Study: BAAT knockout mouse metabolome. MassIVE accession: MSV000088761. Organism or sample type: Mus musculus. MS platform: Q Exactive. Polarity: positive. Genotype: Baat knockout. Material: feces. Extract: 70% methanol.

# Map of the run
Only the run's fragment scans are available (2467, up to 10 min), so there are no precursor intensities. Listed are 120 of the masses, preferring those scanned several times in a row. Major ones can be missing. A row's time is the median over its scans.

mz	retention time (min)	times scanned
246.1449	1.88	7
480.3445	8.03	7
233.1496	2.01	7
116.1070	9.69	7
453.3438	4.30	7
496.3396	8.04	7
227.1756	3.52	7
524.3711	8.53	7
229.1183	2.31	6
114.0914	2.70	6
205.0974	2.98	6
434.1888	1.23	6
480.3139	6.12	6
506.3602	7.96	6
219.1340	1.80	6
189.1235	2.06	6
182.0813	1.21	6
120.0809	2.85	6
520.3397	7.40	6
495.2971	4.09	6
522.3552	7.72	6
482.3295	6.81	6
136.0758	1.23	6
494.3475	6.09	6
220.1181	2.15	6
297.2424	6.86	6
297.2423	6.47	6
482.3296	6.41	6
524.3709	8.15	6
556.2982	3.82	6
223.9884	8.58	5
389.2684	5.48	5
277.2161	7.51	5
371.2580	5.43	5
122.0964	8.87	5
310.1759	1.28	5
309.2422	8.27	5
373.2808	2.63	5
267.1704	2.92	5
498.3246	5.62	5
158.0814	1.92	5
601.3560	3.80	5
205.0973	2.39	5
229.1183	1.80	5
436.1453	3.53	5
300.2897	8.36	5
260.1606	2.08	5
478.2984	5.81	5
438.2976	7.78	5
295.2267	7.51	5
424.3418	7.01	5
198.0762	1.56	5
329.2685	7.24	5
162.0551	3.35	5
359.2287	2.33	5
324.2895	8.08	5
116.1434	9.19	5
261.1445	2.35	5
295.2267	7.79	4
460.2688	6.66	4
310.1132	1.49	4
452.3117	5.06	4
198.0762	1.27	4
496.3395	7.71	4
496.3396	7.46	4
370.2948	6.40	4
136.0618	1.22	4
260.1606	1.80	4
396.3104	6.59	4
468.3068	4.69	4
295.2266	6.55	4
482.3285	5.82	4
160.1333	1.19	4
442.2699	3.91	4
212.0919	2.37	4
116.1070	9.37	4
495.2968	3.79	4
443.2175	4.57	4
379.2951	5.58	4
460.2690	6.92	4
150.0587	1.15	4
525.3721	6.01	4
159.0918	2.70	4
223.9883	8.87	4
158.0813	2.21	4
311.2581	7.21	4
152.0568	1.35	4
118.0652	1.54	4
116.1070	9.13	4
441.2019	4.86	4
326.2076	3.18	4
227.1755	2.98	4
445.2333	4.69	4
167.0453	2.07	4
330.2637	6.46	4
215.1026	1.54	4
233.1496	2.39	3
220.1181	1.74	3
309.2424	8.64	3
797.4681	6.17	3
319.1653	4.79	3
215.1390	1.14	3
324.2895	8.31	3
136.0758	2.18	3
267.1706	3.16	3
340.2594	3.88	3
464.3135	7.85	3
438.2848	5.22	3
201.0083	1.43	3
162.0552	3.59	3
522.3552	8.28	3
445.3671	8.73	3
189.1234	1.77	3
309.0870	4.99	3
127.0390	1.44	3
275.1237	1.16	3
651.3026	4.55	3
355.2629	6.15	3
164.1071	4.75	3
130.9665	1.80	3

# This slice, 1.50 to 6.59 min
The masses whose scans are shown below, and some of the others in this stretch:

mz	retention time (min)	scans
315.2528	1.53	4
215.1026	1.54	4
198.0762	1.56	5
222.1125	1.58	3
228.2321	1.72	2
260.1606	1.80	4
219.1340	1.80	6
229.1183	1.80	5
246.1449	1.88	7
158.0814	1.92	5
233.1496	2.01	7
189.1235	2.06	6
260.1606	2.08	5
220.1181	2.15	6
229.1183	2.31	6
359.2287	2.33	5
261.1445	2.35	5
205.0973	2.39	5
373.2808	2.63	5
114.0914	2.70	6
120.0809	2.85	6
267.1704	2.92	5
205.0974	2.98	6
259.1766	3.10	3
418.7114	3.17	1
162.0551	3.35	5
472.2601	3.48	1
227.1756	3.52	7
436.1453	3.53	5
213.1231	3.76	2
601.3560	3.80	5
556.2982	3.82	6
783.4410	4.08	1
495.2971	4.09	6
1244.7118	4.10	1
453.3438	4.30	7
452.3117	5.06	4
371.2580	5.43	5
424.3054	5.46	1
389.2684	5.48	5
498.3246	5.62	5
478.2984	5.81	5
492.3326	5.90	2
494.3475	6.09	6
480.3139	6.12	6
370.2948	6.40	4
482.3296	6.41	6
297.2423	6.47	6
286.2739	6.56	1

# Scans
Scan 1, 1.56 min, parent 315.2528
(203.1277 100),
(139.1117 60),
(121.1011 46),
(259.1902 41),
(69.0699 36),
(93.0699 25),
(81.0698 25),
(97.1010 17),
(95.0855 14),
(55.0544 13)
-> Neutral formula C18H34O4 ([M+H]+); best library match Dibutyl sebacate, SMILES CCCCOC(=O)CCCCCCCCC(=O)OCCCC. Isomers are not excluded. Class: Fatty Acyls.
Assigned peaks:
259.1902 = C14H27O4+ (*OC(=O)CCCCCCCCC(=O)OCCCC)
203.1277 = C10H19O4+
139.1117 = C9H15O+
121.1011 = C9H13+
97.1010 = C7H13+
95.0855 = C7H11+
93.0699 = C7H9+
81.0698 = C6H9+
69.0699 = C5H9+
55.0544 = C4H7+

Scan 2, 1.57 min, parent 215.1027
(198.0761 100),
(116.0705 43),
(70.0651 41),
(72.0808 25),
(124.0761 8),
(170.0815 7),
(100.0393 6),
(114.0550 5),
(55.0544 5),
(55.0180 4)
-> Likely formula C9H14N2O4 ([M+H]+, ion C9H15N2O4+). (p = 0.98). Class: Carboxylic acids and derivatives.
Possible structures for C9H14N2O4 [M+H]+ (probability):
NC(=O)CCC(=O)N1CCCC1C(=O)O (in silico) (0.18)
not listed (0.82)
Assigned peaks:
198.0761 = C9H12NO4+
170.0815 = C8H12NO3+
124.0761 = C7H10NO+
116.0705 = C5H10NO2+
114.0550 = C5H8NO2+
100.0393 = C4H6NO2+
72.0808 = C4H10N+
70.0651 = C4H8N+
55.0544 = C4H7+
55.0180 = C3H3O+

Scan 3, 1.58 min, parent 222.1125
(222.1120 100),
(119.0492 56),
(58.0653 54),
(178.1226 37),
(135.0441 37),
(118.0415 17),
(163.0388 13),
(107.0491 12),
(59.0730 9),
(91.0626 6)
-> Ion formula C12H16NO3+; adduct and structure open. (p = 1.00).
Assigned peaks:
222.1120 = precursor
178.1226 = C11H16NO+
163.0388 = C9H7O3+
135.0441 = C8H7O2+
119.0492 = C8H7O+
118.0415 = C8H6O+•
107.0491 = C7H7O+
58.0653 = C3H8N+

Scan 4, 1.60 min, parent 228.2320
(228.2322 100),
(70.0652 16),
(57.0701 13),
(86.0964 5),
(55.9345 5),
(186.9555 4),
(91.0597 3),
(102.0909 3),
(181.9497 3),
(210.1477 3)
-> Likely formula C14H29NO ([M+H]+, ion C14H30NO+). (p = 0.95).
Possible structures for C14H29NO [M+H]+ (probability):
Tetradecanamide, CCCCCCCCCCCCCC(N)=O (0.48)
4-decylmorpholine, CCCCCCCCCCN1CCOCC1 (0.04)
not listed (0.48)
Assigned peaks:
228.2322 = precursor
102.0909 = C5H12NO+
86.0964 = C5H12N+
70.0652 = C4H8N+
57.0701 = C4H9+

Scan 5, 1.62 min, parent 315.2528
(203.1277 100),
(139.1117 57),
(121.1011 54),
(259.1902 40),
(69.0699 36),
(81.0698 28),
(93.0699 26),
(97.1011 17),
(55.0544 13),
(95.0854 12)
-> Dibutyl sebacate, C18H34O4, [M+H]+, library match (level 2). SMILES CCCCOC(=O)CCCCCCCCC(=O)OCCCC. Compound class: Lipids and lipid-like molecules / Fatty Acyls.
Assigned peaks:
259.1902 = C14H27O4+ (*OC(=O)CCCCCCCCC(=O)OCCCC)
203.1277 = C10H19O4+
139.1117 = C9H15O+
121.1011 = C9H13+
97.1011 = C7H13+
95.0854 = C7H11+
93.0699 = C7H9+
81.0698 = C6H9+
69.0699 = C5H9+
55.0544 = C4H7+

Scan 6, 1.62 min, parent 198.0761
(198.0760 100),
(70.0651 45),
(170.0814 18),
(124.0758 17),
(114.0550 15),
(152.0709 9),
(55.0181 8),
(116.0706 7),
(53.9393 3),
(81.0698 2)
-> Elutes with scan 2, and together they fit one molecule, C9H14N2O4, as [M+H]+ there and [M+H-NH3]+ here. So this ion is probably C9H12NO4+.
Assigned peaks:
198.0760 = precursor
170.0814 = C8H12NO3+
152.0709 = C8H10NO2+
124.0758 = C7H10NO+
116.0706 = C5H10NO2+
114.0550 = C5H8NO2+
81.0698 = C6H9+
70.0651 = C4H8N+
55.0181 = C3H3O+

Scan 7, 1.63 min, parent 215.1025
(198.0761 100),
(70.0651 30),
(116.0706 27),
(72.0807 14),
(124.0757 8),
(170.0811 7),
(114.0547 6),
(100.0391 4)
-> Likely formula C9H14N2O4 ([M+H]+, ion C9H15N2O4+). (p = 0.99). Class: Carboxylic acids and derivatives.
Possible structures for C9H14N2O4 [M+H]+ (probability):
NC(=O)CCC(=O)N1CCCC1C(=O)O (in silico) (0.22)
not listed (0.78)
Assigned peaks:
198.0761 = C9H12NO4+
170.0811 = C8H12NO3+
124.0757 = C7H10NO+
116.0706 = C5H10NO2+
114.0547 = C5H8NO2+
100.0391 = C4H6NO2+
72.0807 = C4H10N+
70.0651 = C4H8N+

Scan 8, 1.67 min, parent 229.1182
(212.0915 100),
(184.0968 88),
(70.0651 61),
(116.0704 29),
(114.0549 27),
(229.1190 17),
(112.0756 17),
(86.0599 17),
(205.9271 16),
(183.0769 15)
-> Ion formula C10H17N2O4+; adduct and structure open. (p = 1.00). Class: Carboxylic acids and derivatives.
Assigned peaks:
229.1190 = precursor
212.0915 = C10H14NO4+
184.0968 = C9H14NO3+
183.0769 = C8H11N2O3+
116.0704 = C5H10NO2+
114.0549 = C5H8NO2+
112.0756 = C6H10NO+
86.0599 = C4H8NO+
70.0651 = C4H8N+

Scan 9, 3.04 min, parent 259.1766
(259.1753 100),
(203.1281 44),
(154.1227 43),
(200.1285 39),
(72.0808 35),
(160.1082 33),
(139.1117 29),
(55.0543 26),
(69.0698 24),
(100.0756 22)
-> Likely formula C11H22N4O3 ([M+H]+, ion C11H23N4O3+). (p = 0.94). Class: Carboxylic acids and derivatives.
Possible structures for C11H22N4O3 [M+H]+ (probability):
CC(C)C(NC(=O)CCCCNC(=N)N)C(=O)O (in silico) (0.18)
5-[5-(diaminomethylideneamino)pentanoylamino]pentanoic acid, NC(N)=NCCCCC(=O)NCCCCC(=O)O (0.04)
not listed (0.78)
Assigned peaks:
259.1753 = precursor
200.1285 = C10H18NO3+
160.1082 = C6H14N3O2+
154.1227 = C9H16NO+
139.1117 = C9H15O+
100.0756 = C5H10NO+
72.0808 = C4H10N+
69.0698 = C5H9+
55.0543 = C4H7+

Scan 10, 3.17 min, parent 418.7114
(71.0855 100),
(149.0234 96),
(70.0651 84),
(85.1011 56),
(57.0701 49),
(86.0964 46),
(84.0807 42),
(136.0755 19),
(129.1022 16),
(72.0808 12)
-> Fragments with one fitting formula: 136.0755 C8H10NO+, 129.1022 C6H13N2O+, 86.0964 C5H12N+, 85.1011 C6H13+, 84.0807 C5H10N+, 72.0808 C4H10N+, 71.0855 C5H11+, 70.0651 C4H8N+, 57.0701 C4H9+. No formula scored well. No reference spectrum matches.

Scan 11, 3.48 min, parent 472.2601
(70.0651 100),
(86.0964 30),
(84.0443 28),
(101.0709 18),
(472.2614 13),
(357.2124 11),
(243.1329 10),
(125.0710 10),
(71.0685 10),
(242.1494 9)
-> Likely formula C20H34N6O7 ([M+H]+, ion C20H35N6O7+). The selected precursor is its M+1 isotope peak. (p = 0.77)

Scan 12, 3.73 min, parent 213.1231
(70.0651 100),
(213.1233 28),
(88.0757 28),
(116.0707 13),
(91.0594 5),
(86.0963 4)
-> Tentatively Pro-Pro, O=C(O)C1CCCN1C(=O)C1CCCN1 or a related isomer (C10H16N2O3, [M+H]+). (p = 0.56). Class: Carboxylic acids and derivatives.
Assigned peaks:
213.1233 = precursor
116.0707 = C5H10NO2+
88.0757 = C4H10NO+
86.0963 = C5H12N+
70.0651 = C4H8N+

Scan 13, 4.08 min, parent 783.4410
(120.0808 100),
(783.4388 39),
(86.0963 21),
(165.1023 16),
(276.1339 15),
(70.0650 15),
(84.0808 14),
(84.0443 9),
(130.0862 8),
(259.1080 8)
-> Fragments with one fitting formula: 165.1023 C9H13N2O+, 130.0862 C6H12NO2+, 120.0808 C8H10N+, 86.0963 C5H12N+, 84.0808 C5H10N+, 84.0443 C4H6NO+, 70.0650 C4H8N+. No formula scored well. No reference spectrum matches.

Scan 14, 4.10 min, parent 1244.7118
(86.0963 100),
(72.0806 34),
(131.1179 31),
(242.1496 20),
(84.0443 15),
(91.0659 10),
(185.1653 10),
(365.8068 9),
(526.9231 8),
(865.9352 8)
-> Fragments with one fitting formula: 131.1179 C6H15N2O+, 86.0963 C5H12N+, 84.0443 C4H6NO+, 72.0806 C4H10N+. No formula scored well. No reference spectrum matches.

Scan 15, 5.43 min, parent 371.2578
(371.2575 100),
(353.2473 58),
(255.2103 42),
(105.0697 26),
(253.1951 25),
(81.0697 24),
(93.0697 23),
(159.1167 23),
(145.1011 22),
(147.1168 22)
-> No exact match. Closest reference: Bufalin, CC12CCC(O)CC1CCC1C2CCC2(C)C(c3ccc(=O)oc3)CCC12O ([M+H]+ 387.2530), shifted by -15.9949 (-O). Formula C24H34O3, [M+H]+. Suggests one oxygen fewer (a deoxy form). Treat the relationship as a lead only.
Assigned peaks:
371.2575 = precursor
353.2473 = C24H33O2+
255.2103 = C19H27+
159.1167 = C12H15+
147.1168 = C11H15+
145.1011 = C11H13+
105.0697 = C8H9+
93.0697 = C7H9+
81.0697 = C6H9+

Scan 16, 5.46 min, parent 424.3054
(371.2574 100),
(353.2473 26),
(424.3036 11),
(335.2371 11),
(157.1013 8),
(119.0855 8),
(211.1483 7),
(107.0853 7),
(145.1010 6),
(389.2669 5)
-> Formula C24H38O5, ion [M+NH4]+. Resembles 3-Dehydrocholic acid (CC(CCC(=O)O)C1CCC2C3C(O)CC4CC(=O)CCC4(C)C3CC(O)C12C) but not peak for peak; possibly an isomer. Belongs to Lipids and lipid-like molecules / Steroids and steroid derivatives.
Assigned peaks:
424.3036 = precursor
371.2574 = C24H35O3+
353.2473 = C24H33O2+
335.2371 = C24H31O+
211.1483 = C16H19+
157.1013 = C12H13+
145.1010 = C11H13+
119.0855 = C9H11+
107.0853 = C8H11+

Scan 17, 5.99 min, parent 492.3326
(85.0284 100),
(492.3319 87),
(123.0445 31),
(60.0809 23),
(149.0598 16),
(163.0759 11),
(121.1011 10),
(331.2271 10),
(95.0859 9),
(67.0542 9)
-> Likely formula C28H45NO6 ([M+H]+, ion C28H46NO6+). (p = 0.87). Class: Fatty Acyls.
Possible structures for C28H45NO6 [M+H]+ (probability):
C[N+](C)(C)CC(CC(=O)[O-])OC(=O)CCCCCC=CCCCCCCCc1cc(O)cc(O)c1 (in silico) (0.18)
not listed (0.82)
Assigned peaks:
492.3319 = precursor
331.2271 = C21H31O3+
163.0759 = C10H11O2+
149.0598 = C9H9O2+
123.0445 = C7H7O2+
121.1011 = C9H13+
95.0859 = C7H11+
85.0284 = C4H5O2+
67.0542 = C5H7+
60.0809 = C3H10N+

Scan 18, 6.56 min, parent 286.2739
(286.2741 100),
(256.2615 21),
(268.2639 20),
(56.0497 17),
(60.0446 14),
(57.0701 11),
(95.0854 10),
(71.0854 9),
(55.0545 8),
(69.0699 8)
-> Ion formula C17H36NO2+; adduct and structure open. (p = 1.00). Class: Organooxygen compounds.
Assigned peaks:
286.2741 = precursor
268.2639 = C17H34NO+
95.0854 = C7H11+
71.0854 = C5H11+
69.0699 = C5H9+
60.0446 = C2H6NO+
57.0701 = C4H9+
56.0497 = C3H6N+
55.0545 = C4H7+

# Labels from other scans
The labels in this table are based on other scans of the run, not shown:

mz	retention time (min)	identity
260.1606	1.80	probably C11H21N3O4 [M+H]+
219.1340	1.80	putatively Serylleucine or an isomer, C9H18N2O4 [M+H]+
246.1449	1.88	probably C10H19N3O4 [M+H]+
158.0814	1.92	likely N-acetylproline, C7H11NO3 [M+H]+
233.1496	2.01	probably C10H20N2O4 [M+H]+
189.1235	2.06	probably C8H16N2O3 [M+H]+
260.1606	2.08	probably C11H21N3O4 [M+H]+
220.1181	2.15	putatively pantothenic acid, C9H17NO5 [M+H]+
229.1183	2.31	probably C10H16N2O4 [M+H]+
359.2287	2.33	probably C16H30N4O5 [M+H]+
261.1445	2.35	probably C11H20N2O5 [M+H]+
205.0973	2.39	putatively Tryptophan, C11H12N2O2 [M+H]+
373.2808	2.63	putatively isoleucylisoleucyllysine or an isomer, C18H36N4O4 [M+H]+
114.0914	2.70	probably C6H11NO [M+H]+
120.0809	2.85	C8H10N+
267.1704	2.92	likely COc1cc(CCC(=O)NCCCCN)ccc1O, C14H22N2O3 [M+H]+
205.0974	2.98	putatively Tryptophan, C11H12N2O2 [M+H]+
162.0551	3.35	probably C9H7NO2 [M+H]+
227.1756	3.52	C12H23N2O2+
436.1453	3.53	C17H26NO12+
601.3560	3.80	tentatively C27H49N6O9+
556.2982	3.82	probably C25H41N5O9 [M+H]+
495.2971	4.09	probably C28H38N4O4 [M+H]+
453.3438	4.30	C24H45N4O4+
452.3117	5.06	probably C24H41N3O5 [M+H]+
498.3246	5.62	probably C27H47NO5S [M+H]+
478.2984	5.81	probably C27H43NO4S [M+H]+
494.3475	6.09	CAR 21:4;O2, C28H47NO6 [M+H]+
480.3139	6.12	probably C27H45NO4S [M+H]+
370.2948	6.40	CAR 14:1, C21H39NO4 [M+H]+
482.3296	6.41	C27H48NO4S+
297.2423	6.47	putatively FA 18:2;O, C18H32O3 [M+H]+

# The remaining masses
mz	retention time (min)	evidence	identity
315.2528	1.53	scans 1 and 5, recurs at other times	putatively Dibutyl sebacate, C18H34O4 [M+H]+, usually a lab contaminant (perhaps background, or a peak's tail)
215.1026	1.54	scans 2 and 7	probably C9H14N2O4 [M+H]+
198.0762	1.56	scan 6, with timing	probably [M+H-NH3]+ of the molecule that gives 215.1026 (C9H14N2O4)
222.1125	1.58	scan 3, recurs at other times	C12H16NO3+ (perhaps background, or a peak's tail)
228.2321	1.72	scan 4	probably C14H29NO [M+H]+
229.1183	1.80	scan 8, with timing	probably [M+H-NH3]+ of the molecule that gives 246.1449 (C10H19N3O4)
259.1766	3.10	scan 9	probably C11H22N4O3 [M+H]+
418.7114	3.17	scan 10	unassigned
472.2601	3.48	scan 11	perhaps an isotope peak of C20H35N6O7+
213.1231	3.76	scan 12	tentatively Pro-Pro or an isomer, C10H16N2O3 [M+H]+
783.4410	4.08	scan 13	unassigned
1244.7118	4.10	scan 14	unassigned
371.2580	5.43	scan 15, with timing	probably [M+H-2H2O]+ of the molecule that gives 424.3054 (tentatively 3-Dehydrocholic acid or an isomer)
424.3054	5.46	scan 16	tentatively 3-Dehydrocholic acid or an isomer, C24H38O5 [M+NH4]+
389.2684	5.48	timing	probably [M+H-H2O]+ of the molecule that gives 424.3054 (tentatively 3-Dehydrocholic acid or an isomer)
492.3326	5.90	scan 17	probably C28H45NO6 [M+H]+
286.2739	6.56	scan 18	C17H36NO2+

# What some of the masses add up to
- At 1.54 min, 2 masses probably come from one molecule, C9H14N2O4: 215.1026 [M+H]+ and 198.0762 [M+H-NH3]+.
- At 1.88 min, 2 masses probably come from one molecule, C10H19N3O4: 246.1449 [M+H]+ and 229.1183 [M+H-NH3]+.
- At 5.46 min, 3 masses probably come from one molecule, tentatively 3-Dehydrocholic acid or an isomer (C24H38O5): 424.3054 [M+NH4]+, 389.2684 [M+H-H2O]+ and 371.2580 [M+H-2H2O]+.